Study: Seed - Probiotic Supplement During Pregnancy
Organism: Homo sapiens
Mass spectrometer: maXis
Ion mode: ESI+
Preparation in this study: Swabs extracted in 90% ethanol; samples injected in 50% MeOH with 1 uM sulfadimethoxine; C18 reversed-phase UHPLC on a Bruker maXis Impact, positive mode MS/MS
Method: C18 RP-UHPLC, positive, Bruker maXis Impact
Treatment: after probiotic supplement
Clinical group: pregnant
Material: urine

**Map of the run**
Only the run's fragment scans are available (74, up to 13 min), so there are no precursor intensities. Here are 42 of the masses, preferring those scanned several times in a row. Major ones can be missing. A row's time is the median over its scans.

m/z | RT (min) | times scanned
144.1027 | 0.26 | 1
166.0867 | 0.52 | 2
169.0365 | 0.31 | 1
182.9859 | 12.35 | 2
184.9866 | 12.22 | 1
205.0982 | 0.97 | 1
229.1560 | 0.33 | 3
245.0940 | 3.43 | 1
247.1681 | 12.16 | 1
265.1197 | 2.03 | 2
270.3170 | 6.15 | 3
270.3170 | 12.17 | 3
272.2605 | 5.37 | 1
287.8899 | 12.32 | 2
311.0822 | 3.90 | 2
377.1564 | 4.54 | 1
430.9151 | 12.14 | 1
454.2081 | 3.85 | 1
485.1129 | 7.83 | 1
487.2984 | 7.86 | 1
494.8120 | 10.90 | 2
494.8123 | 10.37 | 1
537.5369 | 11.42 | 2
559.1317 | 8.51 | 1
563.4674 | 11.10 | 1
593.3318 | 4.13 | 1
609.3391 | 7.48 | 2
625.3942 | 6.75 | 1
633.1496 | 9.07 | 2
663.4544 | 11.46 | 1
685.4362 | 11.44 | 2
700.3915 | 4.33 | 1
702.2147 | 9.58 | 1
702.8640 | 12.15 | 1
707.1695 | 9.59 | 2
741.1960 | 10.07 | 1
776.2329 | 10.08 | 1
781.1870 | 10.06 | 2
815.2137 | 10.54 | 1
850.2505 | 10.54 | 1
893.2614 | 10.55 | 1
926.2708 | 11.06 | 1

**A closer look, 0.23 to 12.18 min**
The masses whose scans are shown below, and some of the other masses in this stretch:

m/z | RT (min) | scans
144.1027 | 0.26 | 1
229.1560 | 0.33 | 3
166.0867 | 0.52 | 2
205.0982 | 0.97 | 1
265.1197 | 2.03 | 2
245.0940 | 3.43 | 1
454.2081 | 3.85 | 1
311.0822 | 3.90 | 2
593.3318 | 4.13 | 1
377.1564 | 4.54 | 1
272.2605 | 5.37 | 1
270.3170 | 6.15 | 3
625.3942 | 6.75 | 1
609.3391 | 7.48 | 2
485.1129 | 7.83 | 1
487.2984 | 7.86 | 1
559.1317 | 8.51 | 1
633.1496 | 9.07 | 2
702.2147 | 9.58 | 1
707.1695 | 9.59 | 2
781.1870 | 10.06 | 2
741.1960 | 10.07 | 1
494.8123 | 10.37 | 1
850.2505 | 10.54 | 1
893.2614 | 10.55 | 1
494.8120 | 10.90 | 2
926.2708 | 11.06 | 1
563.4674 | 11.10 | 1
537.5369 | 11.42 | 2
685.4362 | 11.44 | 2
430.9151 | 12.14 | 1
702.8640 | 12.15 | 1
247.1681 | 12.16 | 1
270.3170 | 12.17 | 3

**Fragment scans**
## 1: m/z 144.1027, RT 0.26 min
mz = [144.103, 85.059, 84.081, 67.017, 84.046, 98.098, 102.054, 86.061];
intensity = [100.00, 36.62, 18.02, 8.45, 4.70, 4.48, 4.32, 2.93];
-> Composition C7H14NO2+; not identified further. (p = 0.99).
Annotated peaks:
- 144.103 C7H14NO2+ precursor
- 102.054 C4H8NO2+ (C3H6 lost)
- 98.098 C6H12N+ (CH2O2 lost)
- 84.081 C5H10N+ (C2H4O2 lost)
- 84.046 C4H6NO+ (C3H8O lost)
- 67.017 C4H3O+

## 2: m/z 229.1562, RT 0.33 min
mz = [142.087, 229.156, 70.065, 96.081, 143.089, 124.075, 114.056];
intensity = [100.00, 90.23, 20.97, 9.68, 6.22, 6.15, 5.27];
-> Tentatively Tmap, CC(C(=O)N1CCCC1C(=O)[O-])[N+](C)(C)C (C11H21N2O3, [M]+). (p = 0.67).
Structure candidates, most likely first:
- Tmap, CC(C(=O)N1CCCC1C(=O)[O-])[N+](C)(C)C as [M]+, p=0.67
- C[N+](C)(C)CCC(=O)N1CCCC1C(=O)O as [M]+ (in silico), p=0.03
- other, p=0.30
Annotated peaks:
- 229.156 C11H21N2O3+ precursor
- 142.087 C7H12NO2+ (C4H9NO lost)
- 124.075 C7H10NO+
- 114.056 C5H8NO2+
- 96.081 C6H10N+
- 70.065 C4H8N+

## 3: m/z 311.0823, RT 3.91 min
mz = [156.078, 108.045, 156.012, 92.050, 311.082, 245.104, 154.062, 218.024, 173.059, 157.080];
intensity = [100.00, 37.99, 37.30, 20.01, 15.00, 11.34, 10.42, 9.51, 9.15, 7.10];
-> Likely Sulfadimethoxine, COc1cc(NS(=O)(=O)c2ccc(N)cc2)nc(OC)n1 (C12H14N4O4S, [M+H]+). (p = 0.79).
Structure candidates for C12H14N4O4S [M+H]+, most likely first:
- Sulfadimethoxine, COc1cc(NS(=O)(=O)c2ccc(N)cc2)nc(OC)n1, p=0.79
- sulphamoprine, COc1cc(OC)nc(NS(=O)(=O)c2ccc(N)cc2)n1, p=0.09
- Sulfadoxine, COc1ncnc(NS(=O)(=O)c2ccc(N)cc2)c1OC, p=0.05
- other, p=0.07
Annotated peaks:
- 311.082 C12H15N4O4S+ precursor
- 245.104 C12H13N4O2+ (H2O2S lost)
- 218.024 C6H8N3O4S+ (piece *S(=O)(=O)Nc1cc(OC)nc(OC)n1)
- 156.078 C6H10N3O2+ (piece *Nc1cc(OC)nc(OC)n1)
- 156.012 C6H6NO2S+ (piece *S(=O)(=O)c1ccc(N)cc1)
- 154.062 C6H8N3O2+ (piece *Nc1cc(OC)nc(OC)n1)
- 108.045 C6H6NO+
- 92.050 C6H6N+ (piece *c1ccc(N)cc1)

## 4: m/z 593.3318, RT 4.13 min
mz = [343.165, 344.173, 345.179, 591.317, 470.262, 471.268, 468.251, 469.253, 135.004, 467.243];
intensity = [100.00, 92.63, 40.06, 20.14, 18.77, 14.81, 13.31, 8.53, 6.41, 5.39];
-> Likely formula C33H44N4O6 ([M+H]+, ion C33H45N4O6+). (p = 0.88).
Structure candidates for C33H44N4O6 [M+H]+, most likely first:
- CCC1=C(C)C(=O)NC1CC1=NC(=Cc2[nH]c(CC3NC(=O)C(CC)C3C)c(C)c2CCC(=O)O)C(CCC(=O)O)=C1C (in silico), p=0.12
- CCC=C(C)C(Cc1[nH]c(C=C2N=C(CC3NC(=O)C(C)=C3CC)C(C)=C2CCC(=O)O)c(CCC(=O)O)c1C)NC=O, p=0.04
- other, p=0.84
Annotated peaks:
- 471.268 C30H35N2O3+
- 470.262 C26H36N3O5+
- 469.253 C30H33N2O3+
- 467.243 C28H35O6+
- 135.004 C2H3N2O5+

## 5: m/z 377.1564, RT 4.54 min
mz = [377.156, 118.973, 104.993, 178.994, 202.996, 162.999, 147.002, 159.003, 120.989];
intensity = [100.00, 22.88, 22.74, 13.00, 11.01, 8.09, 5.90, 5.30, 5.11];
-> Ranked ion formulas (unconfirmed): C16H29N2O4S2+, score 0.21.

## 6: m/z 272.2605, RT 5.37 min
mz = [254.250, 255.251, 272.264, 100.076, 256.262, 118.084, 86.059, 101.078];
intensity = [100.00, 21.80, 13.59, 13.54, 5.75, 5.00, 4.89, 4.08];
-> Likely formula C16H33NO2 ([M+H]+, ion C16H34NO2+). (p = 0.81).
Structure candidates for C16H33NO2 [M+H]+, most likely first:
- CCCCCCCCCCCCN1CCOC(O)C1 (in silico), p=0.11
- other, p=0.89
Annotated peaks:
- 254.250 C16H32NO+ (H2O lost)
- 100.076 C5H10NO+
- 86.059 C4H8NO+

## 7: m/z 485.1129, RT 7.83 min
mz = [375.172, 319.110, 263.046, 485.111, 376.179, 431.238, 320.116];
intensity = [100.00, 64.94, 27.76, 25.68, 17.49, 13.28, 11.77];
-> Composition C23H21F3N2NaO3S+; not identified further. This ion alone may not settle the call. Much of the strong signal is not assigned to this ion.

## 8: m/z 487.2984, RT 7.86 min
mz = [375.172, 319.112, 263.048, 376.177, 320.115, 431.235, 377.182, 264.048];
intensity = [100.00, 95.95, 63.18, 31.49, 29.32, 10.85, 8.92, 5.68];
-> Tentatively CC(C)(C)c1cc2c(c(C(C)(C)C)c1)OP(=O)(O)Oc1c(cc(C(C)(C)C)cc1C(C)(C)C)C2 (C29H43O4P, [M+H]+). (p = 0.58).
Structure candidates for C29H43O4P [M+H]+, most likely first:
- CC(C)(C)c1cc2c(c(C(C)(C)C)c1)OP(=O)(O)Oc1c(cc(C(C)(C)C)cc1C(C)(C)C)C2, p=0.58
- other, p=0.42
Annotated peaks:
- 431.235 C25H36O4P+ (C4H8 lost)
- 375.172 C21H28O4P+
- 319.112 C17H20O4P+

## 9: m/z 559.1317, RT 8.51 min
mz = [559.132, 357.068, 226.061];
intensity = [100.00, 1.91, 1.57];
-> Reads as siloxane background ion. A better scan would help confirm this. (p = 0.93)

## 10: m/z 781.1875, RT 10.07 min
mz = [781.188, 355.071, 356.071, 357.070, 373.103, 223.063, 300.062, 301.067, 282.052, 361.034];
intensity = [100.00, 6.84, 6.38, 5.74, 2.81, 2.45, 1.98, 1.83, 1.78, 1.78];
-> Reads as siloxane background ion. (p = 0.95)

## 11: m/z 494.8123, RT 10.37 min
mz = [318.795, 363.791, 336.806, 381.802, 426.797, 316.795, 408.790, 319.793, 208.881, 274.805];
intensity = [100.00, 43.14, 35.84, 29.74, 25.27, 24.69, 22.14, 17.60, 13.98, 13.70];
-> Reads as inorganic or metal-containing ion. (p = 0.80)

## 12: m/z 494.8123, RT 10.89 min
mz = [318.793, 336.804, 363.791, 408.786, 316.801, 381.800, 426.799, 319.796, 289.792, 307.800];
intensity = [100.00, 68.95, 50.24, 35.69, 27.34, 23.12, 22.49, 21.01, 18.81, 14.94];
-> Reads as inorganic or metal-containing ion. (p = 0.80)

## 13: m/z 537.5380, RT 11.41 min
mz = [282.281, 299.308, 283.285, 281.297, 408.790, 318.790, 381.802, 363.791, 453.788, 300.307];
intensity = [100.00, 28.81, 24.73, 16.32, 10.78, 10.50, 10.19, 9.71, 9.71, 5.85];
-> Tentatively N-[2-(hexadecanoylamino)ethyl]hexadecanamide, CCCCCCCCCCCCCCCC(=O)NCCNC(=O)CCCCCCCCCCCCCCC or a related isomer (C34H68N2O2, [M+H]+). (p = 0.66). Class: Fatty Acyls.
Annotated peaks:
- 299.308 C18H39N2O+
- 282.281 C18H36NO+
- 281.297 C18H37N2+

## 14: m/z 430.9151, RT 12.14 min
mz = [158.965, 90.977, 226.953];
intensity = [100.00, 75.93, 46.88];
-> Reads as salt cluster ion. (p = 0.80)

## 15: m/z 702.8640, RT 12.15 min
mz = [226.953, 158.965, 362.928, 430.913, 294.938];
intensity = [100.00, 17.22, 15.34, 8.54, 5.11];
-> Reads as salt cluster ion. A better scan would help confirm this. (p = 0.57)

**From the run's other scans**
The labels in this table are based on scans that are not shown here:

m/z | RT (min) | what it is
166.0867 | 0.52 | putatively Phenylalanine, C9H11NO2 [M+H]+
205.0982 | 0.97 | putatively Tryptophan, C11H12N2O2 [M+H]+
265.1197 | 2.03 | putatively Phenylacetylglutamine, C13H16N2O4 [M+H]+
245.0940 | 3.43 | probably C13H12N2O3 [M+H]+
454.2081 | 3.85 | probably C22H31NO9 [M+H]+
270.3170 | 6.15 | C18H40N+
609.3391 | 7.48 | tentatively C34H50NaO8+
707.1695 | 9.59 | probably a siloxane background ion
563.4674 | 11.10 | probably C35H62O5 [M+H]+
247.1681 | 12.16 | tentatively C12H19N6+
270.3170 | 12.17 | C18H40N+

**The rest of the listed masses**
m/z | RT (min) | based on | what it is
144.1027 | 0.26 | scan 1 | C7H14NO2+
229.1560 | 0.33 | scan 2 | tentatively Tmap, C11H21N2O3 [M]+
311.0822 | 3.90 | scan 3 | likely Sulfadimethoxine, C12H14N4O4S [M+H]+, often an added standard
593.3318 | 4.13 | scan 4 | probably C33H44N4O6 [M+H]+
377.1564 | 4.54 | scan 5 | unlabelled
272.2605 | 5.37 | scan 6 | probably C16H33NO2 [M+H]+
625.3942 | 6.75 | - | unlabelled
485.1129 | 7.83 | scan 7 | probably C23H21F3N2NaO3S+ (the spectrum may be mixed)
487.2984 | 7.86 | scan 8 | tentatively CC(C)(C)c1cc2c(c(C(C)(C)C)c1)OP(=O)(O)Oc1c(cc(C(C)(C)C)cc1C(C)(C)C)C2, C29H43O4P [M+H]+, usually a lab contaminant
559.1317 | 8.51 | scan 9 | probably a siloxane background ion
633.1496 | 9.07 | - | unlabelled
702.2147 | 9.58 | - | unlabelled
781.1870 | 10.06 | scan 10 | probably a siloxane background ion
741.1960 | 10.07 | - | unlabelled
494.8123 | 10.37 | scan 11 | probably an inorganic or metal-containing ion
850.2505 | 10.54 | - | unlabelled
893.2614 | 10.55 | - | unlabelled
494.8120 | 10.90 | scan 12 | probably an inorganic or metal-containing ion
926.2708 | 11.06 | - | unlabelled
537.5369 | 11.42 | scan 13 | tentatively N-[2-(hexadecanoylamino)ethyl]hexadecanamide or an isomer, C34H68N2O2 [M+H]+, usually a lab contaminant
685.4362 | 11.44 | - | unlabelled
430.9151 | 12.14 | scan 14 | probably a salt cluster ion
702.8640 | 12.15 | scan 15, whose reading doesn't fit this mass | unlabelled